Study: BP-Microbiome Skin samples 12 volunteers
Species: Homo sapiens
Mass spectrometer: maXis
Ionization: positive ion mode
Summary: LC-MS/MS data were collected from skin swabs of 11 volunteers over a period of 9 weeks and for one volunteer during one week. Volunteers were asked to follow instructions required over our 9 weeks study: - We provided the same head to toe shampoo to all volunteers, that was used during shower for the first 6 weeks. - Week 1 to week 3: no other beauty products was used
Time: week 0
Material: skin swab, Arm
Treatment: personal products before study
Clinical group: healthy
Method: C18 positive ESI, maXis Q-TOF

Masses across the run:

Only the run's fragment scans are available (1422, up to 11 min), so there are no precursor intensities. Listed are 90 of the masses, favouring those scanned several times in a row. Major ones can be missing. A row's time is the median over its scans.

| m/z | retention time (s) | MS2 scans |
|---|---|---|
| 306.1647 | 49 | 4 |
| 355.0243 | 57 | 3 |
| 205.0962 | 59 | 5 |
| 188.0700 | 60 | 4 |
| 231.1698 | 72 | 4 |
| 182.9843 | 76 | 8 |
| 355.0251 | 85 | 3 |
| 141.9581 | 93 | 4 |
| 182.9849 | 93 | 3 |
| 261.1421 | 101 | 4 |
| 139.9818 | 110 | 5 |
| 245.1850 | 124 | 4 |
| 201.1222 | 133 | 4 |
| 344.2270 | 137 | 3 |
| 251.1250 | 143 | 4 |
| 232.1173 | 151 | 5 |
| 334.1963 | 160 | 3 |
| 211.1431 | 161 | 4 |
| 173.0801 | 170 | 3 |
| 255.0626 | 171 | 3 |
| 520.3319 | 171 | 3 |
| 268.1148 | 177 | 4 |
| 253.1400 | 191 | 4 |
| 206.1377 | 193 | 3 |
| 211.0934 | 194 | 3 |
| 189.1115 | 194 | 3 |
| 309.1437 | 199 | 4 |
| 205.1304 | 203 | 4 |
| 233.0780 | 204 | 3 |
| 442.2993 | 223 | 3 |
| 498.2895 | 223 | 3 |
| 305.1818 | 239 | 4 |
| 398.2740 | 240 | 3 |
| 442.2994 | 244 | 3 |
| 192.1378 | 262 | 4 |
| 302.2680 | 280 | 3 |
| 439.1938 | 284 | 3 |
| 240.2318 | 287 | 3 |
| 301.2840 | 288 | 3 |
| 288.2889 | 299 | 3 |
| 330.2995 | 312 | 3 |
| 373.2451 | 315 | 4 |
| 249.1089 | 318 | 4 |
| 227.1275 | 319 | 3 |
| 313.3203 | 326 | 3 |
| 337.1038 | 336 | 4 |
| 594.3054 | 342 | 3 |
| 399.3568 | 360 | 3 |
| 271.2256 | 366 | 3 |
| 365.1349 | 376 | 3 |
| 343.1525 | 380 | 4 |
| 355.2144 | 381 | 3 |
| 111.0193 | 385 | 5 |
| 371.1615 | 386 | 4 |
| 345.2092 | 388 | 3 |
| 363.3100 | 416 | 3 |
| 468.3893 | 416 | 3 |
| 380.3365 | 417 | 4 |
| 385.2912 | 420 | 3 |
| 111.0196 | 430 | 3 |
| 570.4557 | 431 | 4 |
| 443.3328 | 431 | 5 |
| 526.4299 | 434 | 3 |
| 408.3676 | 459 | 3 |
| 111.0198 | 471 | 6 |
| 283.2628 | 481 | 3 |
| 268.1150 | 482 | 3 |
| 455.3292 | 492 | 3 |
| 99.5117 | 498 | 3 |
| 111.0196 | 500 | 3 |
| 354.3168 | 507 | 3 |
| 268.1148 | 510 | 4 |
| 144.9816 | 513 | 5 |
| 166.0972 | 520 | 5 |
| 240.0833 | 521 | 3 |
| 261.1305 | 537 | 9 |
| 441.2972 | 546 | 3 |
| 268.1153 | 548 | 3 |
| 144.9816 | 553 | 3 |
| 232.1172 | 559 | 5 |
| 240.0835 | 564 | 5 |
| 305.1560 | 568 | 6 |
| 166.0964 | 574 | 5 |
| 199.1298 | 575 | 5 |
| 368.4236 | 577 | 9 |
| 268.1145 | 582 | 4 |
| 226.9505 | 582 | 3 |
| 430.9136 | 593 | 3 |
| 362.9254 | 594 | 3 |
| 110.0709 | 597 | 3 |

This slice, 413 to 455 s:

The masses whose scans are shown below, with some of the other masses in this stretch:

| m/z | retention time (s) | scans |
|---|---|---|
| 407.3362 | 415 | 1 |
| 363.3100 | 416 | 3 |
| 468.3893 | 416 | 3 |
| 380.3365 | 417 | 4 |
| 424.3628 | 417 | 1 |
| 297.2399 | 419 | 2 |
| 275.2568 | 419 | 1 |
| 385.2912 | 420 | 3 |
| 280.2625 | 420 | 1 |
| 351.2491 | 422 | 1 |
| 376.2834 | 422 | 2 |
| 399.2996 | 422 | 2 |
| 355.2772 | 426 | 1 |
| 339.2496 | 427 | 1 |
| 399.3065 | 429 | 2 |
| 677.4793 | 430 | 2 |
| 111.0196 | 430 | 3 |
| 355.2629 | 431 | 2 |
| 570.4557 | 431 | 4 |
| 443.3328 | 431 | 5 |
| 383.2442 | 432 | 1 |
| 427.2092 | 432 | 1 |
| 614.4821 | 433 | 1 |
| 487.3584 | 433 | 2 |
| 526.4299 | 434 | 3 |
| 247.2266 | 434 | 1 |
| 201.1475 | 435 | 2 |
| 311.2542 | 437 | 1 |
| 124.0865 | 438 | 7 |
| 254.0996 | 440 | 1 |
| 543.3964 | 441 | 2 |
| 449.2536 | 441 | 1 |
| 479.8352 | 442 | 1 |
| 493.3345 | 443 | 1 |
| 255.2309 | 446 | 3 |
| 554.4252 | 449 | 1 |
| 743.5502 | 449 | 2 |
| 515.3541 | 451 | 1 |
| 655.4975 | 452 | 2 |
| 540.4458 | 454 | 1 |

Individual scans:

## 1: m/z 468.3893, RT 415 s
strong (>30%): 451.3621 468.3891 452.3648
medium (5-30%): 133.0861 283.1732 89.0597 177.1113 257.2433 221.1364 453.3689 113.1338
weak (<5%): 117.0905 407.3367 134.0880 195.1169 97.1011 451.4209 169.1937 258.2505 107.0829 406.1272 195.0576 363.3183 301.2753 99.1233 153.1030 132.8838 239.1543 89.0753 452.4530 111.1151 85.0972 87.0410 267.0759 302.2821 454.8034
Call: [M+NH4]+ of C24H50O7; a weak lead is Hexaethylene glycol monododecyl ether, CCCCCCCCCCCCOCCOCCOCCOCCOCCOCCO or something close to it. (p = 0.68). Likely class: Organooxygen compounds.
Annotated peaks: m/z 97.1011 C7H13+; m/z 113.1338 C8H17+; m/z 117.0905 C6H13O2+; m/z 169.1937 C12H25+; m/z 283.1732 C12H27O7+; m/z 407.3367 C22H47O6+ loss of C2H7NO; m/z 451.3621 C24H51O7+ loss of NH3; m/z 468.3891 C24H54NO7+ precursor

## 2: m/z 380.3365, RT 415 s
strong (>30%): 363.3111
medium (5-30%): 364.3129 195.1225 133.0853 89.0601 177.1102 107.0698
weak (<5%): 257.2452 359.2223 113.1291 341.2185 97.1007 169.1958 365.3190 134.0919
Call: Likely 3,6,9,12-Tetraoxatetracosan-1-ol, CCCCCCCCCCCCOCCOCCOCCOCCO or a close isomer (C20H42O5, [M+NH4]+). (p = 0.83). Likely class: Organooxygen compounds.
Annotated peaks: m/z 107.0698 C4H11O3+; m/z 195.1225 C8H19O5+; m/z 363.3111 C20H43O5+ loss of NH3

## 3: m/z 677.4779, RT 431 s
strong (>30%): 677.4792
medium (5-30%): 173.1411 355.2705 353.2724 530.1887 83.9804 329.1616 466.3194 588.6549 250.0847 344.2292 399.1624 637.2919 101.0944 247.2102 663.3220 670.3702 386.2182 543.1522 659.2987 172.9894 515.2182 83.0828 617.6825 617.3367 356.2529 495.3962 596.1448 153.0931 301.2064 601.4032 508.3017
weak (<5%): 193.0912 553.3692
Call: Best ion formula, uncertain: C34H70NaO11+. This ion alone may not settle the call.

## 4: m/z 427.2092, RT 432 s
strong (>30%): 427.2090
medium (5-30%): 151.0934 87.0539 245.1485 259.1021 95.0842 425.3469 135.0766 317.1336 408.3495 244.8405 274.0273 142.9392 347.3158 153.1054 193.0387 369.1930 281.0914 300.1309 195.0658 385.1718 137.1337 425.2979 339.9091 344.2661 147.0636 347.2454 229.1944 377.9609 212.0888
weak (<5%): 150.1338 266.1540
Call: By mass alone: 137.1337 C10H17+, 87.0539 C3H7N2O+. No formula scored well. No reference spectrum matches.

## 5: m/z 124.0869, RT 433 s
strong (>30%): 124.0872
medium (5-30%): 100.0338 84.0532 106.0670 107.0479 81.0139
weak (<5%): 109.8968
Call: Best ion formula, uncertain: C6H10N3+. A better scan would help confirm this.

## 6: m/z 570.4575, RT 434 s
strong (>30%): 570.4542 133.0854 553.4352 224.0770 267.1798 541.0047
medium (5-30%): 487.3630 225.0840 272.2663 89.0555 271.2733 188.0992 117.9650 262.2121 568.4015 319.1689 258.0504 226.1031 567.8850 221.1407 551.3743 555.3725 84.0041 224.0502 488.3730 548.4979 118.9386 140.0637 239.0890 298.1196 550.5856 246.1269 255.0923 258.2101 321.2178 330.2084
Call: Composition C29H64NO9+; not identified further. A better scan would help confirm this. Much of the strong signal is not assigned to this ion.

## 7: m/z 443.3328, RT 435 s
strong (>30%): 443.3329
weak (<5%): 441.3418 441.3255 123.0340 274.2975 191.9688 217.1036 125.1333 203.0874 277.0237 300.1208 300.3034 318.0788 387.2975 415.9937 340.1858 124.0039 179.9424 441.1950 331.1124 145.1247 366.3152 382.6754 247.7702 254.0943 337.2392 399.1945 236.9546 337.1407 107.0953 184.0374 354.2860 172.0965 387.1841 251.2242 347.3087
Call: Best ion formula, uncertain: C23H48NaO6+. This ion alone may not settle the call.

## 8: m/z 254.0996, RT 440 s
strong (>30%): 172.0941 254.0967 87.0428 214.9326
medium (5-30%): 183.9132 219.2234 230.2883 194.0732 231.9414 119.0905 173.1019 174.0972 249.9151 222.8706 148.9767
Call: By mass alone: 173.1019 C6H13N4O2+, 87.0428 C4H7O2+. No formula scored well. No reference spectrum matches.

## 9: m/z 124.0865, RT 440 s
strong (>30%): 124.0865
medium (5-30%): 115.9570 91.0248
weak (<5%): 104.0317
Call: Best ion formula, uncertain: C6H10N3+. A better scan would help confirm this.

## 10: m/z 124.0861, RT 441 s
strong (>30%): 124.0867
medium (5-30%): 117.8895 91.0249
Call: Best ion formula, uncertain: C6H10N3+. A better scan would help confirm this.

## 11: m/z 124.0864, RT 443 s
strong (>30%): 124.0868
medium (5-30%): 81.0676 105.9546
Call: Best ion formula, uncertain: C6H10N3+.

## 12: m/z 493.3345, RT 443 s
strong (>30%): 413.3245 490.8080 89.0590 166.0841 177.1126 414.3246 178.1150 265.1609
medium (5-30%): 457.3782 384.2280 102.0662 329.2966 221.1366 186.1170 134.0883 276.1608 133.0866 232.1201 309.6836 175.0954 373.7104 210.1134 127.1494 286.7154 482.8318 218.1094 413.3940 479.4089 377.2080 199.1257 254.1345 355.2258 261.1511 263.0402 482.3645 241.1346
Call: By mass alone: 127.1494 C9H19+, 89.0590 C4H9O2+. No formula scored well. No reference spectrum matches.

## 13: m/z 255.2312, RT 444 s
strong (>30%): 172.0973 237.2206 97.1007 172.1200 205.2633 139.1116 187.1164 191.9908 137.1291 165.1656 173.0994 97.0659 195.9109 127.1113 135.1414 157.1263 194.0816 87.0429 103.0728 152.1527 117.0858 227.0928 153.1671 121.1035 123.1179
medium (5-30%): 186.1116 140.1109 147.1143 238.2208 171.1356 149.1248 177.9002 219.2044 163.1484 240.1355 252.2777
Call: Best ion formula, uncertain: C16H31O2+. Much of the strong signal is not assigned to this ion.

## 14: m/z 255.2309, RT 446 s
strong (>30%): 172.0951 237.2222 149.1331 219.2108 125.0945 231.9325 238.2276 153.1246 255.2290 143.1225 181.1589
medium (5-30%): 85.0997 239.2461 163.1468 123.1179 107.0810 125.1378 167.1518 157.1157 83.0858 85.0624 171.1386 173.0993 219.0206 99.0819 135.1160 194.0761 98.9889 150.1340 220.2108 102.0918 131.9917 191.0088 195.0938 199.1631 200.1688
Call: Best ion formula, uncertain: C16H31O2+. Much of the strong signal is not assigned to this ion.

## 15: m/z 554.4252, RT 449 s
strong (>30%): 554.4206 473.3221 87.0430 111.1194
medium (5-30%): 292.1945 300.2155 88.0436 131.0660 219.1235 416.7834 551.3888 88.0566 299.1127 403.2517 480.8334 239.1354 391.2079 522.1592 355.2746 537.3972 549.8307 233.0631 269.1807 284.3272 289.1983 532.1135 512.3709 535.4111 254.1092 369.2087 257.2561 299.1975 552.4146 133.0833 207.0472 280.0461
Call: Mass differences fit NH3 to 537.3972. By mass alone: 87.0430 C4H7O2+. No formula scored well. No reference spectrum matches.

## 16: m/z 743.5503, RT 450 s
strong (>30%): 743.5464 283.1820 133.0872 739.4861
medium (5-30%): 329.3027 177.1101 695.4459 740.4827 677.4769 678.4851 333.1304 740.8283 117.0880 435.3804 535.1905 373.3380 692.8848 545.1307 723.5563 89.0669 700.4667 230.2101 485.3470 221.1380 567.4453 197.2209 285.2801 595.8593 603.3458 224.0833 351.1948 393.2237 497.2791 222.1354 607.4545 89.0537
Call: Best ion formula, uncertain: C38H79O13+. Much of the strong signal is not assigned to this ion.

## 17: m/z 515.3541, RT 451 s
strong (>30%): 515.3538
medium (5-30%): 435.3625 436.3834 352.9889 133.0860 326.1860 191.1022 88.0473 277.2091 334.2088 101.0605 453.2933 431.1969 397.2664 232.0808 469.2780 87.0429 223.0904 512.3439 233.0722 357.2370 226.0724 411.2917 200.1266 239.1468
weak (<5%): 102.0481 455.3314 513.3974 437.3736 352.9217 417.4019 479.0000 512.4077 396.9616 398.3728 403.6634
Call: Mass differences fit C2H4O2 to 455.3314. By mass alone: 101.0605 C5H9O2+, 87.0429 C4H7O2+. No formula scored well. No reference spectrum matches.

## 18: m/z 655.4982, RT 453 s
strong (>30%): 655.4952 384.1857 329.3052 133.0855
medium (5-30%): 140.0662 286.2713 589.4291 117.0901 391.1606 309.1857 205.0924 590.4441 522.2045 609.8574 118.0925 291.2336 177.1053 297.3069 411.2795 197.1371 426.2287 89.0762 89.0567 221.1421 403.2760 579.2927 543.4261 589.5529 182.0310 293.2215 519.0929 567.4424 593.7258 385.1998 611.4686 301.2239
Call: Best ion formula, uncertain: C34H71O11+. A better scan would help confirm this. Much of the strong signal is not assigned to this ion.

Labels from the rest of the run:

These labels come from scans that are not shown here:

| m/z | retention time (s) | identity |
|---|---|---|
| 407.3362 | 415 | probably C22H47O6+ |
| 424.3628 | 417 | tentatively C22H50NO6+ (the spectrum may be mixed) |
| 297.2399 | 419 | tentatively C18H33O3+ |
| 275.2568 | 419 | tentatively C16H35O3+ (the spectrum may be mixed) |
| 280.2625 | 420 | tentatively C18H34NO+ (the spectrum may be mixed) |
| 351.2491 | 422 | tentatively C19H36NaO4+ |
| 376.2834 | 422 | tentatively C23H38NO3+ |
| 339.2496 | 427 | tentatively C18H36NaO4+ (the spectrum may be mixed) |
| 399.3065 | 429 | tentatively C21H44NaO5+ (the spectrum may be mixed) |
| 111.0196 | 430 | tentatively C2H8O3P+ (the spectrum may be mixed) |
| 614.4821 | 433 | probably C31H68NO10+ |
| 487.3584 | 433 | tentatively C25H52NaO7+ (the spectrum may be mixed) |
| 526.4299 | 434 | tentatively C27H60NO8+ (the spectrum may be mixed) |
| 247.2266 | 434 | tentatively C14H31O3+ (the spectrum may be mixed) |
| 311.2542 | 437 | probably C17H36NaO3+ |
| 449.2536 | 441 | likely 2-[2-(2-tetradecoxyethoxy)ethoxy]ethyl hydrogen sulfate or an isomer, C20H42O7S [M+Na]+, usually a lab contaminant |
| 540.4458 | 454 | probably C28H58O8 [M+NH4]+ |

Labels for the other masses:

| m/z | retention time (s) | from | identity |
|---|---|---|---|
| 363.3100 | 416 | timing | probably [M+H]+ of the molecule that gives 380.3365 (likely 3,6,9,12-Tetraoxatetracosan-1-ol or an isomer), usually a lab contaminant |
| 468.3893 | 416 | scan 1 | tentatively Hexaethylene glycol monododecyl ether or an isomer, C24H50O7 [M+NH4]+, usually a lab contaminant |
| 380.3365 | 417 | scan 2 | likely 3,6,9,12-Tetraoxatetracosan-1-ol or an isomer, C20H42O5 [M+NH4]+, usually a lab contaminant |
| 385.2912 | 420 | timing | probably [M+Na]+ of the molecule that gives 380.3365 (likely 3,6,9,12-Tetraoxatetracosan-1-ol or an isomer), usually a lab contaminant |
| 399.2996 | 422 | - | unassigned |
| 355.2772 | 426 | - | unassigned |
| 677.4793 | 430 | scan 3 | tentatively C34H70NaO11+ |
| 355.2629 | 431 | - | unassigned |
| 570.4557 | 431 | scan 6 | probably C29H64NO9+ (the spectrum may be mixed) |
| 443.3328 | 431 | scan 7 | tentatively C23H48NaO6+ |
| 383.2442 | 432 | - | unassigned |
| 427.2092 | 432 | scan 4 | unassigned |
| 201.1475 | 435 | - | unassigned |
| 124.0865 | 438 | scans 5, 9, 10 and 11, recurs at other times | tentatively C6H10N3+ (perhaps background, or a peak's tail) |
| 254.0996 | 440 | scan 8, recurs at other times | unassigned (perhaps background, or a peak's tail) |
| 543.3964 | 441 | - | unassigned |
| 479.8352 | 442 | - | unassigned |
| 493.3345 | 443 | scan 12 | unassigned |
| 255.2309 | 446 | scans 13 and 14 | tentatively C16H31O2+ (the spectrum may be mixed) |
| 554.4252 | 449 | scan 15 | unassigned |
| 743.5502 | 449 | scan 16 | tentatively C38H79O13+ (the spectrum may be mixed) |
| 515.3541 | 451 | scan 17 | unassigned |
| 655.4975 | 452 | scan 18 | tentatively C34H71O11+ (the spectrum may be mixed) |

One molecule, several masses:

- At 417 s, 3 masses probably come from one molecule, likely 3,6,9,12-Tetraoxatetracosan-1-ol or an isomer (C20H42O5), usually a lab contaminant: 380.3365 [M+NH4]+, 363.3100 [M+H]+ and 385.2912 [M+Na]+.